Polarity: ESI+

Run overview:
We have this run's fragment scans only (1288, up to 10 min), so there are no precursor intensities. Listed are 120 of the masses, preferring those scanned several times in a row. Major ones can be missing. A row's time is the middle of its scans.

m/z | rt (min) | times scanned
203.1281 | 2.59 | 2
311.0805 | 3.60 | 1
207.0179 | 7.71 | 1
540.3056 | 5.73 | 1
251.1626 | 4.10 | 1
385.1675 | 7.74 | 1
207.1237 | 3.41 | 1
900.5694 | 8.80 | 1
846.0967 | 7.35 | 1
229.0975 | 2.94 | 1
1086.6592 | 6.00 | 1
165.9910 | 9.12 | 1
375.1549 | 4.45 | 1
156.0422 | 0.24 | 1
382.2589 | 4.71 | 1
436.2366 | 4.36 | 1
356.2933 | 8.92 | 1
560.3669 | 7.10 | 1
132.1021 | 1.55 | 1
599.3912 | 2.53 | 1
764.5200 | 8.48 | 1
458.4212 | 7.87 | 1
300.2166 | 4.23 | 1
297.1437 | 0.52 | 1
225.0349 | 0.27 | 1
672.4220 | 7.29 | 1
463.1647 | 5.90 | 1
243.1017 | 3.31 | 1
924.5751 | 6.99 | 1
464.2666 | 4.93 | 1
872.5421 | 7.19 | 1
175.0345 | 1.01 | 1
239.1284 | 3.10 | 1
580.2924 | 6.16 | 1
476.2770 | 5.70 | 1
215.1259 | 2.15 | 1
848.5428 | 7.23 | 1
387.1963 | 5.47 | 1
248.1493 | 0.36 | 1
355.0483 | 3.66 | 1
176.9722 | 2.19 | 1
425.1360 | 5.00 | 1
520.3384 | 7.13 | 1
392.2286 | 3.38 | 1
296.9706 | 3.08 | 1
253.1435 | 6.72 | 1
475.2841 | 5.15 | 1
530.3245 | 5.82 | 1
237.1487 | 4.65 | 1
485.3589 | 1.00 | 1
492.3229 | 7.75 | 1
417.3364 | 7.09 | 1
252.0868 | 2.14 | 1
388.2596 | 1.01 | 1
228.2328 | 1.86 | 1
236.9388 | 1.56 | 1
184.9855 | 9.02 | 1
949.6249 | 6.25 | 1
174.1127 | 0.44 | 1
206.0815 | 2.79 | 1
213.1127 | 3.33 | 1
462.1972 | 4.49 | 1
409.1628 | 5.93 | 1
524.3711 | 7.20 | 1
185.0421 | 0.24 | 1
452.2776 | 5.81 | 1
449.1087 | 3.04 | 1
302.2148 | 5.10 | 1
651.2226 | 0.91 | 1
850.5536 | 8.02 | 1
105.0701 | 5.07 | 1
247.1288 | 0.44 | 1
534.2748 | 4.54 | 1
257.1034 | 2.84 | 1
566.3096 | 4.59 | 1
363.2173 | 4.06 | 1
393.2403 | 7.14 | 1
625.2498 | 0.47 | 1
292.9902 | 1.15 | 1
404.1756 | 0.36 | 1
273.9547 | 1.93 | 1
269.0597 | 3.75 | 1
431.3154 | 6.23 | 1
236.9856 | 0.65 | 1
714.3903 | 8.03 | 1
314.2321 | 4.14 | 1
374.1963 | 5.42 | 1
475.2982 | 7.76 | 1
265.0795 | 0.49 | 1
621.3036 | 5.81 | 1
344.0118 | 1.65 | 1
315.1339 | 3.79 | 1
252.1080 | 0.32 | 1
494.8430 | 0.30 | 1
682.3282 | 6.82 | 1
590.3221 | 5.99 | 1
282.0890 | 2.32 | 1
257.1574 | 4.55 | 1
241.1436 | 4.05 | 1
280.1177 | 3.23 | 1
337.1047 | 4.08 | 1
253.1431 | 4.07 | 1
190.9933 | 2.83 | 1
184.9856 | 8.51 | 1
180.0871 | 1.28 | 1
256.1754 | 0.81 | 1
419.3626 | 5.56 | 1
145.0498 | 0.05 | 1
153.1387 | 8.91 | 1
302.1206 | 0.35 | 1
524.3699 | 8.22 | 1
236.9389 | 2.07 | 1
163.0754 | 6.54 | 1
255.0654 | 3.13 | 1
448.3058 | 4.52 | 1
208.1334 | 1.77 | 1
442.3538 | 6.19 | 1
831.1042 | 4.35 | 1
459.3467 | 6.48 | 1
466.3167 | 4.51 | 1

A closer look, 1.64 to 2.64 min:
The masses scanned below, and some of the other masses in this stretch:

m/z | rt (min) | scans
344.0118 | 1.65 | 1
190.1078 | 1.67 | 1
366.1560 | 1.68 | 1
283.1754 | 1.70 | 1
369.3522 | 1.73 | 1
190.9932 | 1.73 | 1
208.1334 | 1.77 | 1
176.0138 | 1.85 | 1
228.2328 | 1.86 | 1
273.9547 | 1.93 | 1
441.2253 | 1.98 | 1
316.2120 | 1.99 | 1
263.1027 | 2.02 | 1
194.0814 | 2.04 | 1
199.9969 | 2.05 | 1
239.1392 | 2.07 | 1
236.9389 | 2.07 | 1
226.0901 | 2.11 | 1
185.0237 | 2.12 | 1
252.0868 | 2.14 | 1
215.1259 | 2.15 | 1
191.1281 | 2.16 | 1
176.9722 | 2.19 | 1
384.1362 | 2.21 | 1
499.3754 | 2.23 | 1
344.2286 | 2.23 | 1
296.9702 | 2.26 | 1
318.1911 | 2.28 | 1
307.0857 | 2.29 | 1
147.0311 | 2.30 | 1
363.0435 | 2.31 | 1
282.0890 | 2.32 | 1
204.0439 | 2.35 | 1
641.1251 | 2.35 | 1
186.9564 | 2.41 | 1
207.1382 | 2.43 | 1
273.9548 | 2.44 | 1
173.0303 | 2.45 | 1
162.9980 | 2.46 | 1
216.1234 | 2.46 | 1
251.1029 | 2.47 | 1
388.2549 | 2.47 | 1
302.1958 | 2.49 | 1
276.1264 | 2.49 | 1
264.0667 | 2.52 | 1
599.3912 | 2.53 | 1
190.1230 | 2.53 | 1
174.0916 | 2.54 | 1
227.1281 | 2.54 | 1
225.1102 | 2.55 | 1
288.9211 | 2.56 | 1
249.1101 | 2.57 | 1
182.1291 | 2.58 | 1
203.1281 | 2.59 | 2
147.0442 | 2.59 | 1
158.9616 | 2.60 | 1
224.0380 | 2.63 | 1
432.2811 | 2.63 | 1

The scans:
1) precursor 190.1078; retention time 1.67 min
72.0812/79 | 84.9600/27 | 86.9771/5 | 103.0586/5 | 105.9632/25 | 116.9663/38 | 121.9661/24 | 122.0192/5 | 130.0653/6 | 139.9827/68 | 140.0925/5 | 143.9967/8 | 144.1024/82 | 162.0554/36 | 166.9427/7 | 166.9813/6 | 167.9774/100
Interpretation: Fragment formulas: 144.1024 C7H14NO2+, 72.0812 C4H10N+. Composition C8H16NO4+; not identified further. Some main peaks are unassigned, so the spectrum may be mixed.

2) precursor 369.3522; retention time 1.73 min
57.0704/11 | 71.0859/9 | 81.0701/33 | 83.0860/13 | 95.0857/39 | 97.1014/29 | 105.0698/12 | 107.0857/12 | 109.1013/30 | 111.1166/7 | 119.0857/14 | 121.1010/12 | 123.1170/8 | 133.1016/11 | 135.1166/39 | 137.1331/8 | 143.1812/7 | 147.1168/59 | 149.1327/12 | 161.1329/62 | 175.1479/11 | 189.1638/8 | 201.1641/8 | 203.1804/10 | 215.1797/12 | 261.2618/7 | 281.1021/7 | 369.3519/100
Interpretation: Composition C27H45+; not identified further. Confidence 1.00. Class: Steroids and steroid derivatives.

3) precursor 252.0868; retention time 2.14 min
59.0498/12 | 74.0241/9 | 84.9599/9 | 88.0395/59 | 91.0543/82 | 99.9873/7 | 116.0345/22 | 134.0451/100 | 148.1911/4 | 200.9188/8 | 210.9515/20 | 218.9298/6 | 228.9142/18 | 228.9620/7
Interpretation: Level 3: C12H13NO5 | [M+H]+ | Phenylacetylaspartic acid or isomer | C(=O)(O)C(CC(=O)O)NC(=O)Cc1ccccc1. Compound class: Organic acids and derivatives > Carboxylic acids and derivatives.

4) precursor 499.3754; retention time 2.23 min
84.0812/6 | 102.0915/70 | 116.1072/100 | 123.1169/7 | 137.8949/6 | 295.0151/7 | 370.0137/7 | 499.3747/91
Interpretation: Fragments: 123.1169 C9H15+, 116.1072 C6H14NO+, 102.0915 C5H12NO+. Likely formula C27H50N2O6 ([M+H]+, ion C27H51N2O6+). Confidence 0.94.

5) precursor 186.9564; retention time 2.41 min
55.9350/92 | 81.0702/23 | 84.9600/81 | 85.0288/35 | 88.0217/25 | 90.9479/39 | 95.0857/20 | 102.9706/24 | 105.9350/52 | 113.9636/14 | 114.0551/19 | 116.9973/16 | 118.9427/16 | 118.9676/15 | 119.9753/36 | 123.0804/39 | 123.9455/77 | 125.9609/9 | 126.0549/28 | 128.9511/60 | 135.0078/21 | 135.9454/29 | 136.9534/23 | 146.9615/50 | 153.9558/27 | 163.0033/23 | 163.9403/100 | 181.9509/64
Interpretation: Likely inorganic or metal-containing ion. Confidence 0.80.

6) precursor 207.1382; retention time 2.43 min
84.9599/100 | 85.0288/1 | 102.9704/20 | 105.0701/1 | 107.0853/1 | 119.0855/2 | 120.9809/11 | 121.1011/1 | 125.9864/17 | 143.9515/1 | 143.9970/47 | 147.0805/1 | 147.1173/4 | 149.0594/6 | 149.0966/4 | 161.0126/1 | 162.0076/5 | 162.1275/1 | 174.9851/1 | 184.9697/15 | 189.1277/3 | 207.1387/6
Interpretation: Composition C13H19O2+; not identified further. This scan alone may not settle the call. Some main peaks are unassigned, so the spectrum may be mixed.

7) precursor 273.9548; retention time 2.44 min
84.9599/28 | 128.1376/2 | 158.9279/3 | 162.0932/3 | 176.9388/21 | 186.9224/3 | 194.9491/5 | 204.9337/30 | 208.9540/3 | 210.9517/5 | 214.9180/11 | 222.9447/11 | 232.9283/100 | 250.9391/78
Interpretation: Likely inorganic or metal-containing ion. Confidence 0.80.

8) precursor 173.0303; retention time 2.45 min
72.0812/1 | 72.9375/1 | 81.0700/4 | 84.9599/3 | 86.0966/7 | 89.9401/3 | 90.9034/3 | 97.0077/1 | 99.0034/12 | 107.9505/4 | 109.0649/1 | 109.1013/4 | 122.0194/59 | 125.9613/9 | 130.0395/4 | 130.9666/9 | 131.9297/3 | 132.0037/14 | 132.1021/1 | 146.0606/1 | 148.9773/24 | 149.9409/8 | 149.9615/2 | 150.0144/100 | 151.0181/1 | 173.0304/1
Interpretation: Likely inorganic or metal-containing ion. This scan alone may not settle the call. Confidence 0.78.

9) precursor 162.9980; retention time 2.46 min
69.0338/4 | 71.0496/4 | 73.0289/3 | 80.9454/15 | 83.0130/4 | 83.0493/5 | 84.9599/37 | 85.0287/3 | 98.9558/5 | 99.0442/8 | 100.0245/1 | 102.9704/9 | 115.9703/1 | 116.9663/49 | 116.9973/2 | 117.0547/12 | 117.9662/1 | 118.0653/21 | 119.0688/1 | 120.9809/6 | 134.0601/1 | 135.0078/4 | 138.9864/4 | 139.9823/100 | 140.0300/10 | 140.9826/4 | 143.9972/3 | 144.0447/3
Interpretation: Likely inorganic or metal-containing ion. This scan alone may not settle the call. Confidence 0.78.

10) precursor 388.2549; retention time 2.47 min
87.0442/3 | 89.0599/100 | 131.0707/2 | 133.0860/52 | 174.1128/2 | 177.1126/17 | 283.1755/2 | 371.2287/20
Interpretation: Fragments: 371.2287 C16H35O9+, 177.1126 C8H17O4+, 133.0860 C6H13O3+, 89.0599 C4H9O2+. Likely Octaethylene glycol, OCCOCCOCCOCCOCCOCCOCCOCCO (C16H34O9, [M+NH4]+). Confidence 0.73. Class: Organooxygen compounds.
Chance of each structure for C16H34O9 [M+NH4]+: Octaethylene glycol, OCCOCCOCCOCCOCCOCCOCCOCCO, p=0.73; not listed, p=0.27

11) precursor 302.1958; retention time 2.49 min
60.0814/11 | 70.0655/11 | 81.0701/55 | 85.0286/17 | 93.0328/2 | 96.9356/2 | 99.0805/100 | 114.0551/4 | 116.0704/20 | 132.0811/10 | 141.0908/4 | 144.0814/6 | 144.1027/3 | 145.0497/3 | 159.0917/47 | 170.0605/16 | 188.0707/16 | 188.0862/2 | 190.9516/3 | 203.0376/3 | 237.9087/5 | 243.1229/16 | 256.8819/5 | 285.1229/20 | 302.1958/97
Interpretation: Composition C15H28NO5+; not identified further. This scan alone may not settle the call. Confidence 0.93.
Chance of each structure for C15H27NO5 [M+H]+: CC1CCCC(CC(=O)OC(CC(=O)[O-])C[N+](C)(C)C)O1 (in silico), p=0.10; not listed, p=0.90

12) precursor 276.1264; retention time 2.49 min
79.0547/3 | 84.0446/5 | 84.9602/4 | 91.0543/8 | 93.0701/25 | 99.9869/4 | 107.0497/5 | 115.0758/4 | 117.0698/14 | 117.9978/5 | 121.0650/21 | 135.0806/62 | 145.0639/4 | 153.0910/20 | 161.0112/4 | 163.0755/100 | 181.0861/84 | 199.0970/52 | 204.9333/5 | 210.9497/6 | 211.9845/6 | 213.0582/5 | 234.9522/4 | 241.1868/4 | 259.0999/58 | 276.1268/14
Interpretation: Assigned ions: 259.0999 C12H19O4S+, 199.0970 C10H15O4+, 181.0861 C10H13O3+, 163.0755 C10H11O2+, 135.0806 C9H11O+, 93.0701 C7H9+. Composition C12H22NO4S+; not identified further. Confidence 0.99.

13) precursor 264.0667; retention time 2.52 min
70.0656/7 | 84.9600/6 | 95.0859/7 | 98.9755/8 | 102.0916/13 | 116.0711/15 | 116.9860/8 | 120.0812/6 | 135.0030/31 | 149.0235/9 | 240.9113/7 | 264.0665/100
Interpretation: Low-mass fragments fit 116.0711 C5H10NO2+, 102.0916 C5H12NO+, 70.0656 C4H8N+. Possible markers: 70.0656 (proline immonium).

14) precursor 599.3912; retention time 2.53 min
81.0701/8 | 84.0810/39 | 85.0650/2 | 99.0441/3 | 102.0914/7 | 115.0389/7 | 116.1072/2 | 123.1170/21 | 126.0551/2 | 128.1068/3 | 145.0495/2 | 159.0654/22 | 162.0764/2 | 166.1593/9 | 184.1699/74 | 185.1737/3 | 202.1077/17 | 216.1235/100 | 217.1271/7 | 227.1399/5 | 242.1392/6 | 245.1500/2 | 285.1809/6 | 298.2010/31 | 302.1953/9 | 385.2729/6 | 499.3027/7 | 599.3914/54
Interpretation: Tentative composition C31H55N2O9+. Confidence 0.67.

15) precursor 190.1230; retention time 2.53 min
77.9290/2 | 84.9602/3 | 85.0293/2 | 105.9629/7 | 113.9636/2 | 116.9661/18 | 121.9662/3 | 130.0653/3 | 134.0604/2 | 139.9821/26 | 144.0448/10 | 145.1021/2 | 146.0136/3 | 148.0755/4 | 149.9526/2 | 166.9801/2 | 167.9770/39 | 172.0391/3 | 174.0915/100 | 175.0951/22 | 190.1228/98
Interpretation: Tentative composition C12H16NO+. Another ion of the same compound would help confirm this.

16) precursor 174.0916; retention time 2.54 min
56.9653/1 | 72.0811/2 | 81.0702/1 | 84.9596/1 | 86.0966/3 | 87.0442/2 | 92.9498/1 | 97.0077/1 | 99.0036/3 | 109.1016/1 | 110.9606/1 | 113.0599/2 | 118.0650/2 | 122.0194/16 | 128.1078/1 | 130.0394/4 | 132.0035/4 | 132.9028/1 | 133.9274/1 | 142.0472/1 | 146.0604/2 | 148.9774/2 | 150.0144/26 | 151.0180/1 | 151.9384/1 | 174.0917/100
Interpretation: Low-mass fragments fit 118.0650 C8H8N+.

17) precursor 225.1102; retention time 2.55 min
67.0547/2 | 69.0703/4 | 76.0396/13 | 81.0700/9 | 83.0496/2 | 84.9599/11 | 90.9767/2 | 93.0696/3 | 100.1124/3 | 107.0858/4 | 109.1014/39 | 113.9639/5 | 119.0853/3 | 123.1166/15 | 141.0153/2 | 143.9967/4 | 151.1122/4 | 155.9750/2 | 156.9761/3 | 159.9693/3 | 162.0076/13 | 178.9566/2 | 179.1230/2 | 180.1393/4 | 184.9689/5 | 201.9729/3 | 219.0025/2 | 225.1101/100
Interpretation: Likely formula C10H18O4 ([M+Na]+, ion C10H18NaO4+). Another ion of the same compound would help confirm this. Confidence 0.84.

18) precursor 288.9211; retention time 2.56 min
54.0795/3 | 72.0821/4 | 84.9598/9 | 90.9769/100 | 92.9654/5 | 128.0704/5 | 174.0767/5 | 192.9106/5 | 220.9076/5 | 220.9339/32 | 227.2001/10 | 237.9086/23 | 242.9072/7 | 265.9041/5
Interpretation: Likely inorganic or metal-containing ion. Confidence 0.80.

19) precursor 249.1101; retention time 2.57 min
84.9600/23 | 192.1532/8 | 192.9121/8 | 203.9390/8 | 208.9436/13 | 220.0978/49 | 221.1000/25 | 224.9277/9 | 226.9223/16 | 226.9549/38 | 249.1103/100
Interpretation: Tentative composition C12H18NaO4+. This scan alone may not settle the call. Some main peaks are unassigned, so the spectrum may be mixed.

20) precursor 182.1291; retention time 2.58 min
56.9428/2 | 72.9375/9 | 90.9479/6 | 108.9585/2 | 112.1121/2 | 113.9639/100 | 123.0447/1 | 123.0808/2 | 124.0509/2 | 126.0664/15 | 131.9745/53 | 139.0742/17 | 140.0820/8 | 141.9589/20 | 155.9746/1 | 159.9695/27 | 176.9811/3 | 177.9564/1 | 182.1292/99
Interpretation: Tentative composition C9H16N3O+. The call may need more than this one scan. Some main peaks are unassigned, so the spectrum may be mixed.

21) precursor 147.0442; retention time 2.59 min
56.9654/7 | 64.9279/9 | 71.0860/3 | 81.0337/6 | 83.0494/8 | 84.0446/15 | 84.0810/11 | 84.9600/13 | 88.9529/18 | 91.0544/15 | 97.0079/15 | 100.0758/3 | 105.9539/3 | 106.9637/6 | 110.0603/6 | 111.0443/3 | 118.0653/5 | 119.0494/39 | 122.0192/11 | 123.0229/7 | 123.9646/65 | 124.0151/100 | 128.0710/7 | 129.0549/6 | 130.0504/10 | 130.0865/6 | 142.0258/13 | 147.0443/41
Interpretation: Losses from the precursor: CO to 119.0494. Low-mass fragments fit 91.0544 C7H7+, 84.0810 C5H10N+, 84.0446 C4H6NO+, 83.0494 C5H7O+, 81.0337 C5H5O+. Possible markers: 91.0544 (benzyl or tropylium), 84.0446 (glutamate or glutamine fragment).

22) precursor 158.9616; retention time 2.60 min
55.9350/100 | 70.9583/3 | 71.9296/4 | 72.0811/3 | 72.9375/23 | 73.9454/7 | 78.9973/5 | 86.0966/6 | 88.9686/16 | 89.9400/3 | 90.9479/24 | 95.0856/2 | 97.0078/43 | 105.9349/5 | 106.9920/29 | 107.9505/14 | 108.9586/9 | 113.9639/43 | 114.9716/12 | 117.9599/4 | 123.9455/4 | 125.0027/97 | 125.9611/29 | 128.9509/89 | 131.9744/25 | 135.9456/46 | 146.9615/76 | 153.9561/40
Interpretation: Likely salt cluster ion. Confidence 0.80.

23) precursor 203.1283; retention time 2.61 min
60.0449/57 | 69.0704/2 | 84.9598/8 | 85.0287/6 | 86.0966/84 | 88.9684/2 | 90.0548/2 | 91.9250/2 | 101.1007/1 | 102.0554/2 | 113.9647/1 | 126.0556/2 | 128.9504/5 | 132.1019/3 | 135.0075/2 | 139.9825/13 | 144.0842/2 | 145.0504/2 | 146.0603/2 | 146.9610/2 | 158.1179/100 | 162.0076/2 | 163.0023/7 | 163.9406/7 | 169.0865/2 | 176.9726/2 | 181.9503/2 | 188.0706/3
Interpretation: Elutes with scan 17, and the two masses fit one molecule, C10H18O4, as [M+Na]+ there and [M+H]+ here. Without that clue: Low-mass fragments fit 158.1179 C8H16NO2+, 86.0966 C5H12N+, 85.0287 C4H5O2+. Possible markers: 86.0966 (leucine or isoleucine immonium).

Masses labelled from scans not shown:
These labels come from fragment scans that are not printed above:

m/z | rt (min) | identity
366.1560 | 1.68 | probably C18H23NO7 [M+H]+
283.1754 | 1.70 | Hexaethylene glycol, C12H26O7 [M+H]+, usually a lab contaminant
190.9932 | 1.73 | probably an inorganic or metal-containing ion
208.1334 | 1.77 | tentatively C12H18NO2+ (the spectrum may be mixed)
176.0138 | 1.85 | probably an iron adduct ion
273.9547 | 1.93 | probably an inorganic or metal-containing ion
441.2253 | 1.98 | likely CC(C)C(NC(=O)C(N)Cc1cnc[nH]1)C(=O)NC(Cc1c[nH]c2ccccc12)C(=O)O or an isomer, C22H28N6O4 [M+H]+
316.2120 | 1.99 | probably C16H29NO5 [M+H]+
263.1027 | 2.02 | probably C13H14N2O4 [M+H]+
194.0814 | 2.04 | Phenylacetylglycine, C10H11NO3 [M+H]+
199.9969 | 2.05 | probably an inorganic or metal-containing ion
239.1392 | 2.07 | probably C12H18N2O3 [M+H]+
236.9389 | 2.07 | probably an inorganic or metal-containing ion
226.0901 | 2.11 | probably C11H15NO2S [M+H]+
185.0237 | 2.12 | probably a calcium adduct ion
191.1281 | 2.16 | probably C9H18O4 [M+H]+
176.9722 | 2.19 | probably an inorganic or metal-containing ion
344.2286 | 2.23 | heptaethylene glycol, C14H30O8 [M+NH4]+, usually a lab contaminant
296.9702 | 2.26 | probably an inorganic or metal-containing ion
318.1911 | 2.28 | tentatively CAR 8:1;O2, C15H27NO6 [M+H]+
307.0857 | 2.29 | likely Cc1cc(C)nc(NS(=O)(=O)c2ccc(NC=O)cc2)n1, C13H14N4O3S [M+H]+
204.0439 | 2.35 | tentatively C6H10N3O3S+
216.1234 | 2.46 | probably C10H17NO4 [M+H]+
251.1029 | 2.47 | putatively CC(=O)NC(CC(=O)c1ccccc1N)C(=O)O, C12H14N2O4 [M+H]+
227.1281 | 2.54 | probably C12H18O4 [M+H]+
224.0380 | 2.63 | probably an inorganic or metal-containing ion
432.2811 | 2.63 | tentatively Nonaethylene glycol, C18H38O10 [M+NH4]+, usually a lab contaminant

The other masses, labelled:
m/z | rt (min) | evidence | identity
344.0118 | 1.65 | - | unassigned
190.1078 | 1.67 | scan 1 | probably C8H16NO4+ (the spectrum may be mixed)
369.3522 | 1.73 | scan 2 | C27H45+
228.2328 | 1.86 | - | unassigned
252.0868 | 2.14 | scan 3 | tentatively Phenylacetylaspartic acid or an isomer, C12H13NO5 [M+H]+
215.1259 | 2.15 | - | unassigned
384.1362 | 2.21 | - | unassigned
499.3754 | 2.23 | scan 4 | probably C27H50N2O6 [M+H]+
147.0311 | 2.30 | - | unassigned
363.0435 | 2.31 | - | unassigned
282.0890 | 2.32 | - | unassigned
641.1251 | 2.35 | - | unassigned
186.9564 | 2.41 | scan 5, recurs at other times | probably an inorganic or metal-containing ion (perhaps background, or a peak's tail)
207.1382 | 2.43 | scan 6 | probably C13H19O2+ (the spectrum may be mixed)
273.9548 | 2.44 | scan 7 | probably an inorganic or metal-containing ion
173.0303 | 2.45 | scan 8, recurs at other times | probably an inorganic or metal-containing ion (perhaps background, or a peak's tail)
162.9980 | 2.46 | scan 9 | probably an inorganic or metal-containing ion
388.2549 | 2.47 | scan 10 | likely Octaethylene glycol, C16H34O9 [M+NH4]+, usually a lab contaminant
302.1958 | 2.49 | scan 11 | probably C15H28NO5+
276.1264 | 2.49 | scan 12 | C12H22NO4S+
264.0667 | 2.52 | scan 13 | unassigned
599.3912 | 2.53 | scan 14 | tentatively C31H55N2O9+
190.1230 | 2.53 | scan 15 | tentatively C12H16NO+
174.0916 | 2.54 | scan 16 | unassigned
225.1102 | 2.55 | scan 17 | probably C10H18O4 [M+Na]+
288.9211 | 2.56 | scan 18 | probably an inorganic or metal-containing ion
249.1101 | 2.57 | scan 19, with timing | probably [M+Na]+ of the molecule that gives 227.1281 (C12H18O4)
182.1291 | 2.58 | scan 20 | tentatively C9H16N3O+ (the spectrum may be mixed)
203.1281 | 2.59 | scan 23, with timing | probably [M+H]+ of the molecule that gives 225.1102 (C10H18O4)
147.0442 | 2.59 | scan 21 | unassigned
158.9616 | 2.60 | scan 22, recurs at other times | probably a salt cluster ion (perhaps background, or a peak's tail)

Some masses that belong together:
- At 2.54 min, 2 masses probably come from one molecule, C12H18O4: 227.1281 [M+H]+ and 249.1101 [M+Na]+.
- At 2.55 min, 2 masses probably come from one molecule, C10H18O4: 225.1102 [M+Na]+ and 203.1281 [M+H]+.